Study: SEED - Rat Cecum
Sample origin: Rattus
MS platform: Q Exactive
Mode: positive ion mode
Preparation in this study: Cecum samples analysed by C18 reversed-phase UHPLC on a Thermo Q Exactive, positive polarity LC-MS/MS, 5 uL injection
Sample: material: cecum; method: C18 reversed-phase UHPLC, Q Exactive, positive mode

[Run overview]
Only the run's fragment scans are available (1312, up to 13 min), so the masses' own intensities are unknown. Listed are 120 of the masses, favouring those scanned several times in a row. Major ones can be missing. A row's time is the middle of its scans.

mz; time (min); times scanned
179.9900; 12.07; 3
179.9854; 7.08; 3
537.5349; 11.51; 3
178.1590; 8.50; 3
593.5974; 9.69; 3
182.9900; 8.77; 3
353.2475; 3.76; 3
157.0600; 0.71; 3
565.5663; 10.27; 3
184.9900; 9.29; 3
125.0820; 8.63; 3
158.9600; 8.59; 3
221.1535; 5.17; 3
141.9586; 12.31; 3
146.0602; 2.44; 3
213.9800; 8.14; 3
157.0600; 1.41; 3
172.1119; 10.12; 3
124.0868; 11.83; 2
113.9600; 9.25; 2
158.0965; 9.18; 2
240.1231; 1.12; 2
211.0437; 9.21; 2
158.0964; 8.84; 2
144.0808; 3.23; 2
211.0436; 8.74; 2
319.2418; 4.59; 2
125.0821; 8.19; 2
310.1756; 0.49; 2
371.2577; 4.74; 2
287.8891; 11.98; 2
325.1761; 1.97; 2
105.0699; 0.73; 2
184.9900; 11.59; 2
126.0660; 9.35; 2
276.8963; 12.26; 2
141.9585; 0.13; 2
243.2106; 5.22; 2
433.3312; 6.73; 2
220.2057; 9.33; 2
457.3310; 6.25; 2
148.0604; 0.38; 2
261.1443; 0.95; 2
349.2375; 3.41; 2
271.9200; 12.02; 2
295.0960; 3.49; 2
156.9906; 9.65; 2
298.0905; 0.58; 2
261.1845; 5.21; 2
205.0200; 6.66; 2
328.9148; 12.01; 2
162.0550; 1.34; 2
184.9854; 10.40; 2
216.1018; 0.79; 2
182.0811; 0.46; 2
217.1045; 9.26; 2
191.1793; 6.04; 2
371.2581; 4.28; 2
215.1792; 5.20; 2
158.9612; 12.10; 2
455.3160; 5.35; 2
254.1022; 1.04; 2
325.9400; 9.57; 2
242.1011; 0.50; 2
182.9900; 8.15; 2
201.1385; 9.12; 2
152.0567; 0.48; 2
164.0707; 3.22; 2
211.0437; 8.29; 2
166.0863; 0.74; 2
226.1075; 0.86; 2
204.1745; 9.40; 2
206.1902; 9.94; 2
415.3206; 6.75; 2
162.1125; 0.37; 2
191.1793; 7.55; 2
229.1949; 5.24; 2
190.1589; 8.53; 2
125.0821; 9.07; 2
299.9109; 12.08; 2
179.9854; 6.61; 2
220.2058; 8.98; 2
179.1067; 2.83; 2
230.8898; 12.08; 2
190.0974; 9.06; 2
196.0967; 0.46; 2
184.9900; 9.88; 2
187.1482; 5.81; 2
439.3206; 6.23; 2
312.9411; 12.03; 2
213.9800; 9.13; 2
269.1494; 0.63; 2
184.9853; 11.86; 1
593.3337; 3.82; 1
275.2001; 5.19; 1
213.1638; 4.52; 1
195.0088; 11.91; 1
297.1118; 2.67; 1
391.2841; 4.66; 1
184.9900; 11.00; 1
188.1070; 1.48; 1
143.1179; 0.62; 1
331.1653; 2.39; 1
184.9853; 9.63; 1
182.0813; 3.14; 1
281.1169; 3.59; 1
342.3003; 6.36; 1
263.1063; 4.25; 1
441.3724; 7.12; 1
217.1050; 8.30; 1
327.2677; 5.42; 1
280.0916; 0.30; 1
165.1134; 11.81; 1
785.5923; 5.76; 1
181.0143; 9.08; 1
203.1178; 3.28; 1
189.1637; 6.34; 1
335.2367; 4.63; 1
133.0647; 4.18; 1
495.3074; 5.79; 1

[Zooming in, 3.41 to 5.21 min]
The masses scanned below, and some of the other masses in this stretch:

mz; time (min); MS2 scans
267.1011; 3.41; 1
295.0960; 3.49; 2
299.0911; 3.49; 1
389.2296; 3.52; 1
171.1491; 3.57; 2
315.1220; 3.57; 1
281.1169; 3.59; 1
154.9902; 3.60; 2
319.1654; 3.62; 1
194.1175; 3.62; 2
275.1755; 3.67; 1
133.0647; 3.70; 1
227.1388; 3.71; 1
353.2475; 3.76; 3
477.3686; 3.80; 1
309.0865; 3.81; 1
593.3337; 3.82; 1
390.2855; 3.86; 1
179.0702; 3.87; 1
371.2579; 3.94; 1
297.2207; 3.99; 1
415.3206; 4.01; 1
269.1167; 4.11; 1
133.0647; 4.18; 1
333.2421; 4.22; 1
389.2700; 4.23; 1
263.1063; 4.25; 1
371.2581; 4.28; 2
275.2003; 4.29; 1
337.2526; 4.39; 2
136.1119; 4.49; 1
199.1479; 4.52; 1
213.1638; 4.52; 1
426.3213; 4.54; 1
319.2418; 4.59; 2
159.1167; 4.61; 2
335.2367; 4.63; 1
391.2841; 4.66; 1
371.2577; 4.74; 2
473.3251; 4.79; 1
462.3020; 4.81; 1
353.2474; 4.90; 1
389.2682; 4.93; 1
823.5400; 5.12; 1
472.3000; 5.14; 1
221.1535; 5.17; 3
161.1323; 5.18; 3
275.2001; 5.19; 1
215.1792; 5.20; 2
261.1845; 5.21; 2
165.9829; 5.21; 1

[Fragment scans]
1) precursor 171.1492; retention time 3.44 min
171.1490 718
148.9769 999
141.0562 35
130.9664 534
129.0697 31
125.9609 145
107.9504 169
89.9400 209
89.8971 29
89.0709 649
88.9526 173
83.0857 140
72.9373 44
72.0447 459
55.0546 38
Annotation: Ion formula probably C9H19N2O+.

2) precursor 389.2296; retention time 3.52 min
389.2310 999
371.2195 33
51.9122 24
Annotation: C21H34NaO5+; most likely C21H34O5 as [M+Na]+. No structure assigned. A better scan would help confirm this.
Ranked candidates for C21H34O5 [M+Na]+: Arbaprostil, CCCCCC(C)(O)C=CC1C(O)CC(=O)C1CC=CCCCC(=O)O (0.40); 15(R)-15-methyl Prostaglandin D2, CCCCCC(C)(O)C=CC1C(=O)CC(O)C1CC=CCCCC(=O)O (0.03); not listed (0.57)
Peak assignments: 389.2310 C21H34NaO5+ precursor; 371.2195 C21H32NaO4+ loss of H2O

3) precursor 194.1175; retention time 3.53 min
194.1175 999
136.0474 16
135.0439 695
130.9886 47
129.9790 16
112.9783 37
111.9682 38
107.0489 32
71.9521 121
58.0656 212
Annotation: C11H16NO2+; most likely C11H16NO2 as [M]+. No structure assigned.
Ranked candidates for C11H16NO2 [M]+: (4-carboxyphenyl)methyl-trimethylazanium, C[N+](C)(C)Cc1ccc(C(=O)O)cc1 (0.48); (3-carboxyphenyl)methyl-trimethylazanium, C[N+](C)(C)Cc1cccc(C(=O)O)c1 (0.03); not listed (0.49)
Peak assignments: 194.1175 C11H16NO2+ precursor; 135.0439 C8H7O2+ loss of C3H9N; 107.0489 C7H7O+ loss of C4H9NO; 58.0656 C3H8N+ loss of C8H8O2

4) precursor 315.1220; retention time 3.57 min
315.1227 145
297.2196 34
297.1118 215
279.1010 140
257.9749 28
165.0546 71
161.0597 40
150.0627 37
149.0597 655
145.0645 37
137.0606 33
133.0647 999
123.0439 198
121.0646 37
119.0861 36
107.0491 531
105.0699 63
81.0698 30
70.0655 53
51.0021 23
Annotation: C18H19O5+; most likely C18H18O5 as [M+H]+. No structure assigned. Class: Furanoid lignans.
Ranked candidates for C18H18O5 [M+H]+: 5-Hydroxyenterolactone, O=C1OCC(Cc2cccc(O)c2)C1Cc1cc(O)cc(O)c1 (0.26); 4'-Hydroxyenterolactone, O=C1OCC(Cc2ccc(O)c(O)c2)C1Cc1cccc(O)c1 (0.10); 4-Hydroxyenterolactone, O=C1OCC(Cc2cccc(O)c2)C1Cc1ccc(O)c(O)c1 (0.08); 6'-Hydroxyenterolactone, O=C1OCC(Cc2cc(O)ccc2O)C1Cc1cccc(O)c1 (0.04); 6-Hydroxyenterolactone, O=C1OCC(Cc2cccc(O)c2)C1Cc1cc(O)ccc1O (0.04); not listed (0.48)
Peak assignments: 315.1227 C18H19O5+ precursor; 297.1118 C18H17O4+ loss of H2O; 279.1010 C18H15O3+ loss of 2 H2O; 165.0546 C9H9O3+ loss of C9H10O2; 149.0597 C9H9O2+ loss of C9H10O3; 133.0647 C9H9O+ loss of C9H10O4; 123.0439 C7H7O2+ loss of C11H12O3; 107.0491 C7H7O+; 105.0699 C8H9+

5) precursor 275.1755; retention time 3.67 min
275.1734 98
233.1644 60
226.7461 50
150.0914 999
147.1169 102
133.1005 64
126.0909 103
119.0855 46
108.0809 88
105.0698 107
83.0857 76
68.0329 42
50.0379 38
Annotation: C16H23N2O2+; most likely C16H22N2O2 as [M+H]+. No structure assigned.
Peak assignments: 275.1734 C16H23N2O2+ precursor; 233.1644 C14H21N2O+ loss of C2H2O; 150.0914 C9H12NO+ loss of C7H11NO; 147.1169 C11H15+ loss of C5H8N2O2; 133.1005 C10H13+ loss of C6H10N2O2; 126.0909 C7H12NO+ loss of C9H11NO; 119.0855 C9H11+ loss of C7H12N2O2; 108.0809 C7H10N+ loss of C9H13NO2; 105.0698 C8H9+ loss of C8H14N2O2; 83.0857 C6H11+ loss of C10H12N2O2

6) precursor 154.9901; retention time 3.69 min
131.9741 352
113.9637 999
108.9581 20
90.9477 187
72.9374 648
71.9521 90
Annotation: Reads as inorganic or metal-containing ion.

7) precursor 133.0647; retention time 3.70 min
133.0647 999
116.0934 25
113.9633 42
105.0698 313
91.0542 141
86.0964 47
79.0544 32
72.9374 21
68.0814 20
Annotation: Precursor loses CO to 105.0698, C2H2O to 91.0542. Fragments with one fitting formula: 105.0698 C8H9+, 91.0542 C7H7+, 86.0964 C5H12N+, 79.0544 C6H7+. Commonly read as 91.0542 (benzyl or tropylium), though other structures fit.

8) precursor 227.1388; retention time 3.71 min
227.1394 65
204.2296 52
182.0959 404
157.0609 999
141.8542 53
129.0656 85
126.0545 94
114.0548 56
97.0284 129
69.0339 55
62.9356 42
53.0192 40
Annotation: Tentatively pentobarbital, CCCC(C)C1(CC)C(=O)NC(=O)NC1=O (C11H18N2O3, [M+H]+).
Ranked candidates for C11H18N2O3 [M+H]+: pentobarbital, CCCC(C)C1(CC)C(=O)NC(=O)NC1=O (0.59); Amobarbital, CCC1(CCC(C)C)C(=O)N=C(O)NC1=O (0.14); 5-ethyl-5-pentan-3-yl-1,3-diazinane-2,4,6-trione, CCC(CC)C1(CC)C(=O)NC(=O)NC1=O (0.08); not listed (0.19)
Peak assignments: 227.1394 C11H19N2O3+ precursor; 157.0609 C6H9N2O3+ loss of C5H10; 129.0656 C5H9N2O2+ loss of C6H10O; 126.0545 C6H8NO2+ loss of C5H11NO; 114.0548 C5H8NO2+ loss of C6H11NO; 97.0284 C5H5O2+ loss of C6H14N2O; 69.0339 C4H5O+ loss of C7H14N2O2

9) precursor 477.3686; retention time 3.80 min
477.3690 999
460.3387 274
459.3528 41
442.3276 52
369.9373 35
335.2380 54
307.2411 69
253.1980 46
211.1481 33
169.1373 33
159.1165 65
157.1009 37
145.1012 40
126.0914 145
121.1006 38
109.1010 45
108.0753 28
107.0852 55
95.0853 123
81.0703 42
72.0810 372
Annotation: C28H49N2O4+; most likely C28H48N2O4 as [M+H]+. No structure assigned. Class: Steroids and steroid derivatives.
Ranked candidates for C28H48N2O4 [M+H]+: CC(CCC(=O)NCCCCN)C1CCC2C3C(=O)C(O)C4CC(O)CCC4(C)C3CCC12C (in silico) (0.11); CC(CCC(=O)NCCCCN)C1CCC2C3C(O)CC4CC(=O)CCC4(C)C3CC(O)C12C (in silico) (0.05); not listed (0.84)
Peak assignments: 477.3690 C28H49N2O4+ precursor; 211.1481 C16H19+; 159.1165 C12H15+; 157.1009 C12H13+; 145.1012 C11H13+; 126.0914 C7H12NO+; 121.1006 C9H13+; 109.1010 C8H13+; 107.0852 C8H11+; 95.0853 C7H11+; 81.0703 C6H9+; 72.0810 C4H10N+

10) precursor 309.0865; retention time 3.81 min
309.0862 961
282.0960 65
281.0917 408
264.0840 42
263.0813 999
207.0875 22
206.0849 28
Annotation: Likely Flazin, O=C(O)c1cc2c([nH]c3ccccc32)c(-c2ccc(CO)o2)n1 (C17H12N2O4, [M+H]+).
Ranked candidates for C17H12N2O4 [M+H]+: Flazin, O=C(O)c1cc2c([nH]c3ccccc32)c(-c2ccc(CO)o2)n1 (0.75); not listed (0.25)
Peak assignments: 309.0862 C17H13N2O4+ precursor; 281.0917 C16H13N2O3+ loss of CO; 263.0813 C16H11N2O2+ loss of CH2O2

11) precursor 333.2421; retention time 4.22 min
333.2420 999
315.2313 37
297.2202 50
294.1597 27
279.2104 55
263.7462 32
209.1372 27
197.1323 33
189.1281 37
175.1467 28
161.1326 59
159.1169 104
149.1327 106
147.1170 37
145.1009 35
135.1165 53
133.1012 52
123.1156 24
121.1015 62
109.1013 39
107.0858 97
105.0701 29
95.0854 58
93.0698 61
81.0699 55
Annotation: C21H33O3+; most likely C21H32O3 as [M+H]+. No structure assigned. Class: Steroids and steroid derivatives.
Ranked candidates for C21H32O3 [M+H]+: 5beta-dihydrodeoxycorticosterone, CC12CCC(=O)CC1CCC1C2CCC2(C)C(C(=O)CO)CCC12 (0.21); Alfaxalone, CC(=O)C1CCC2C3CCC4CC(O)CCC4(C)C3C(=O)CC12C (0.14); C#CC1(O)CCC2C3CCC4CC(O)C(O)CC4(C)C3CCC21C (0.06); not listed (0.59)
Peak assignments: 333.2420 C21H33O3+ precursor; 315.2313 C21H31O2+ loss of H2O; 297.2202 C21H29O+ loss of 2 H2O; 279.2104 C21H27+ loss of 3 H2O; 189.1281 C13H17O+ loss of C8H16O2; 161.1326 C12H17+ loss of C9H16O3; 159.1169 C12H15+ loss of C9H18O3; 149.1327 C11H17+ loss of C10H16O3; 147.1170 C11H15+ loss of C10H18O3; 145.1009 C11H13+ loss of C10H20O3; 135.1165 C10H15+ loss of C11H18O3; 133.1012 C10H13+; 121.1015 C9H13+; 109.1013 C8H13+; 107.0858 C8H11+; 105.0701 C8H9+; 95.0854 C7H11+; 93.0698 C7H9+; 81.0699 C6H9+

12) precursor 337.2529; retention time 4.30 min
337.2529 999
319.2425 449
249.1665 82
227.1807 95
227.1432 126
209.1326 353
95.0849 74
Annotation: Ion formula probably C24H33O+.
Peak assignments: 337.2529 C24H33O+ precursor; 319.2425 C24H31+ loss of H2O; 227.1432 C16H19O+ loss of C8H14; 209.1326 C16H17+ loss of C8H16O; 95.0849 C7H11+

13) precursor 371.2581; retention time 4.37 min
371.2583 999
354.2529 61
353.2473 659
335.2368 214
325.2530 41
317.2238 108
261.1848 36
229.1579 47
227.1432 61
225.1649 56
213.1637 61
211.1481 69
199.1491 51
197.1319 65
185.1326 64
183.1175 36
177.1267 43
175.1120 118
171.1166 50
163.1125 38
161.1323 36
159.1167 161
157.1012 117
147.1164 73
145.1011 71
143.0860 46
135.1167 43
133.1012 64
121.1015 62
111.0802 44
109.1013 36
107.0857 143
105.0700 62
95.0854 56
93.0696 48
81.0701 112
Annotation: Composition C24H35O3+; not identified further. Class: Steroids and steroid derivatives.
Peak assignments: 371.2583 C24H35O3+ precursor; 353.2473 C24H33O2+ loss of H2O; 335.2368 C24H31O+ loss of 2 H2O; 325.2530 C23H33O+ loss of CH2O2; 261.1848 C17H25O2+ loss of C7H10O; 229.1579 C16H21O+ loss of C8H14O2; 227.1432 C16H19O+ loss of C8H16O2; 213.1637 C16H21+ loss of C8H14O3; 211.1481 C16H19+ loss of C8H16O3; 197.1319 C15H17+ loss of C9H18O3; 185.1326 C14H17+ loss of C10H18O3; 183.1175 C14H15+ loss of C10H20O3; 177.1267 C12H17O+ loss of C12H18O2; 175.1120 C12H15O+ loss of C12H20O2; 171.1166 C13H15+; 163.1125 C11H15O+; 161.1323 C12H17+; 159.1167 C12H15+; 157.1012 C12H13+; 147.1164 C11H15+; 145.1011 C11H13+; 143.0860 C11H11+; 135.1167 C10H15+; 133.1012 C10H13+; 121.1015 C9H13+; 111.0802 C7H11O+; 109.1013 C8H13+; 107.0857 C8H11+; 105.0700 C8H9+; 95.0854 C7H11+; 93.0696 C7H9+; 81.0701 C6H9+

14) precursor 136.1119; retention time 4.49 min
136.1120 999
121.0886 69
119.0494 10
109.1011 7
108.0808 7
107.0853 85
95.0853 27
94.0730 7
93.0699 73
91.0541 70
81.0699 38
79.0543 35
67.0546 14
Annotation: Composition C9H14N+; not identified further.
Peak assignments: 136.1120 C9H14N+ precursor; 121.0886 C8H11N+•; 109.1011 C8H13+ loss of HCN; 108.0808 C7H10N+ loss of C2H4; 107.0853 C8H11+ loss of CH3N; 95.0853 C7H11+ loss of C2H3N; 93.0699 C7H9+ loss of C2H5N; 91.0541 C7H7+ loss of C2H7N; 81.0699 C6H9+ loss of C3H5N; 79.0543 C6H7+ loss of C3H7N; 67.0546 C5H7+ loss of C4H7N

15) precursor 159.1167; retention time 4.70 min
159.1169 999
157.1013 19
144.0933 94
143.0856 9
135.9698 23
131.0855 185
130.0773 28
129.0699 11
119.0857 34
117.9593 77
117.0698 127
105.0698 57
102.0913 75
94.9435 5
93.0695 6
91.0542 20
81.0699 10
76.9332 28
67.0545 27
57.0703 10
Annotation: Composition C12H15+; not identified further. May be an in-source fragment.
Peak assignments: 159.1169 C12H15+ precursor; 144.0933 C11H12+•; 143.0856 C11H11+ loss of CH4; 131.0855 C10H11+ loss of C2H4; 130.0773 C10H10+•; 129.0699 C10H9+ loss of C2H6; 119.0857 C9H11+ loss of C3H4; 117.0698 C9H9+ loss of C3H6; 105.0698 C8H9+ loss of C4H6; 91.0542 C7H7+ loss of C5H8; 81.0699 C6H9+ loss of C6H6; 67.0545 C5H7+ loss of C7H8; 57.0703 C4H9+ loss of C8H6

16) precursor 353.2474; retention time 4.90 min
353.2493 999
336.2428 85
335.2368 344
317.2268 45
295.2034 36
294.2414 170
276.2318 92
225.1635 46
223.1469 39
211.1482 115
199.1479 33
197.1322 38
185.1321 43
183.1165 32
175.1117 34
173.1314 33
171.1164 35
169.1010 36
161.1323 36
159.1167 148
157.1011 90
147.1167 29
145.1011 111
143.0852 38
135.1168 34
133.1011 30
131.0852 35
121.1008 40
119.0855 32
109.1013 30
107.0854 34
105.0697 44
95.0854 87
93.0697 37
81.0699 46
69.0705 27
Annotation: Composition C24H33O2+; not identified further. Class: Steroids and steroid derivatives. May be an in-source fragment.
Peak assignments: 353.2493 C24H33O2+ precursor; 335.2368 C24H31O+ loss of H2O; 317.2268 C24H29+ loss of 2 H2O; 225.1635 C17H21+ loss of C7H12O2; 211.1482 C16H19+ loss of C8H14O2; 199.1479 C15H19+ loss of C9H14O2; 197.1322 C15H17+ loss of C9H16O2; 185.1321 C14H17+ loss of C10H16O2; 183.1165 C14H15+ loss of C10H18O2; 175.1117 C12H15O+ loss of C12H18O; 171.1164 C13H15+ loss of C11H18O2; 169.1010 C13H13+ loss of C11H20O2; 161.1323 C12H17+ loss of C12H16O2; 159.1167 C12H15+ loss of C12H18O2; 157.1011 C12H13+ loss of C12H20O2; 147.1167 C11H15+; 145.1011 C11H13+; 143.0852 C11H11+; 135.1168 C10H15+; 133.1011 C10H13+; 131.0852 C10H11+; 121.1008 C9H13+; 119.0855 C9H11+; 109.1013 C8H13+; 107.0854 C8H11+; 105.0697 C8H9+; 95.0854 C7H11+; 93.0697 C7H9+; 81.0699 C6H9+; 69.0705 C5H9+

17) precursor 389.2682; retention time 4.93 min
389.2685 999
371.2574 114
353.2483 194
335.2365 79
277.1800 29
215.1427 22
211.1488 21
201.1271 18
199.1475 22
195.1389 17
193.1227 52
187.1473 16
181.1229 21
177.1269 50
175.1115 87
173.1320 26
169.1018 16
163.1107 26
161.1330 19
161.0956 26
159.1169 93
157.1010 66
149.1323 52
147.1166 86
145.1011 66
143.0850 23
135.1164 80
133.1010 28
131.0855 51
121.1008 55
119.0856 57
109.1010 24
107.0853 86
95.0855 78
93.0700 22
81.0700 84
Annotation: Composition C24H37O4+; not identified further. Class: Steroids and steroid derivatives.
Peak assignments: 389.2685 C24H37O4+ precursor; 371.2574 C24H35O3+ loss of H2O; 353.2483 C24H33O2+ loss of 2 H2O; 335.2365 C24H31O+ loss of 3 H2O; 277.1800 C17H25O3+ loss of C7H12O; 215.1427 C15H19O+ loss of C9H18O3; 211.1488 C16H19+ loss of C8H18O4; 201.1271 C14H17O+ loss of C10H20O3; 199.1475 C15H19+ loss of C9H18O4; 193.1227 C12H17O2+ loss of C12H20O2; 187.1473 C14H19+; 181.1229 C11H17O2+; 177.1269 C12H17O+; 175.1115 C12H15O+; 173.1320 C13H17+; 169.1018 C13H13+; 161.1330 C12H17+; 161.0956 C11H13O+; 159.1169 C12H15+; 157.1010 C12H13+; 149.1323 C11H17+; 147.1166 C11H15+; 145.1011 C11H13+; 143.0850 C11H11+; 135.1164 C10H15+; 133.1010 C10H13+; 131.0855 C10H11+; 121.1008 C9H13+; 119.0856 C9H11+; 109.1010 C8H13+; 107.0853 C8H11+; 95.0855 C7H11+; 93.0700 C7H9+; 81.0700 C6H9+

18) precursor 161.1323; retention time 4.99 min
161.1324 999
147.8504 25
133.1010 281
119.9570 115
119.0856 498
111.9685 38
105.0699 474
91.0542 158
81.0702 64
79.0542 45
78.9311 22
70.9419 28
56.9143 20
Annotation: Composition C12H17+; not identified further.
Peak assignments: 161.1324 C12H17+ precursor; 133.1010 C10H13+ loss of C2H4; 119.0856 C9H11+ loss of C3H6; 105.0699 C8H9+ loss of C4H8; 91.0542 C7H7+ loss of C5H10; 81.0702 C6H9+ loss of C6H8; 79.0542 C6H7+ loss of C6H10

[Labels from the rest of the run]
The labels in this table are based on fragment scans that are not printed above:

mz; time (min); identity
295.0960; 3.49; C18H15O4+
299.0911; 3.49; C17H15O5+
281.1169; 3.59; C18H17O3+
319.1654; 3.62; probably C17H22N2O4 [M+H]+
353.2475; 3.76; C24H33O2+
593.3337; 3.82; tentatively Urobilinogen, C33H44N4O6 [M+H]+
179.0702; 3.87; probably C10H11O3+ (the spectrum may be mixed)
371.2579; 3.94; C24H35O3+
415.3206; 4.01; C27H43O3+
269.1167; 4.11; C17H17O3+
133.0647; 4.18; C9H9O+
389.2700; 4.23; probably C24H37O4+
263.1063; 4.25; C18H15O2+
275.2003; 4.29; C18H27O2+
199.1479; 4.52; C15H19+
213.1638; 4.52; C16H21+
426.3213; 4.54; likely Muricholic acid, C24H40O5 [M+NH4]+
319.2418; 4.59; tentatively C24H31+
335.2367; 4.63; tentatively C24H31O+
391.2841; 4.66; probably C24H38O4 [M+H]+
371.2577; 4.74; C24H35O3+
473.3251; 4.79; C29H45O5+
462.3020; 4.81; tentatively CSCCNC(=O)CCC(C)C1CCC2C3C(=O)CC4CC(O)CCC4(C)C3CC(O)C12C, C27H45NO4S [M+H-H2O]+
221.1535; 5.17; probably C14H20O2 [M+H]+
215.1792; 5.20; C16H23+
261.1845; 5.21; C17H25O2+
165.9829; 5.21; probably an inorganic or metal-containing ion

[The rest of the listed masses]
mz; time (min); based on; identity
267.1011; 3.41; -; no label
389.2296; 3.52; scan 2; probably C21H34O5 [M+Na]+
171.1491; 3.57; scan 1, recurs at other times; tentatively C9H19N2O+ (perhaps background, or a peak's tail)
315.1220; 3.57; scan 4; probably C18H18O5 [M+H]+
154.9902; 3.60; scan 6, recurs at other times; probably an inorganic or metal-containing ion (perhaps background, or a peak's tail)
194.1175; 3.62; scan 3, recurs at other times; probably C11H16NO2 [M]+ (perhaps background, or a peak's tail)
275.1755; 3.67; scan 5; probably C16H22N2O2 [M+H]+
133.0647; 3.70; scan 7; no label
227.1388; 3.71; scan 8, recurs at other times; tentatively pentobarbital, C11H18N2O3 [M+H]+ (perhaps background, or a peak's tail)
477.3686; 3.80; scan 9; probably C28H48N2O4 [M+H]+
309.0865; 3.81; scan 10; likely Flazin, C17H12N2O4 [M+H]+
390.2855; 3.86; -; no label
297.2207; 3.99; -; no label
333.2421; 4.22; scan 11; probably C21H32O3 [M+H]+
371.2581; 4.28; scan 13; C24H35O3+
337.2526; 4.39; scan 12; tentatively C24H33O+
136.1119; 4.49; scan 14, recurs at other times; C9H14N+ (perhaps background, or a peak's tail)
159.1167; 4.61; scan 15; C12H15+
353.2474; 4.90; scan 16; C24H33O2+
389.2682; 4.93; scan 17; C24H37O4+
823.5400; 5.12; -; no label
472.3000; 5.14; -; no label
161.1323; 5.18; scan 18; C12H17+
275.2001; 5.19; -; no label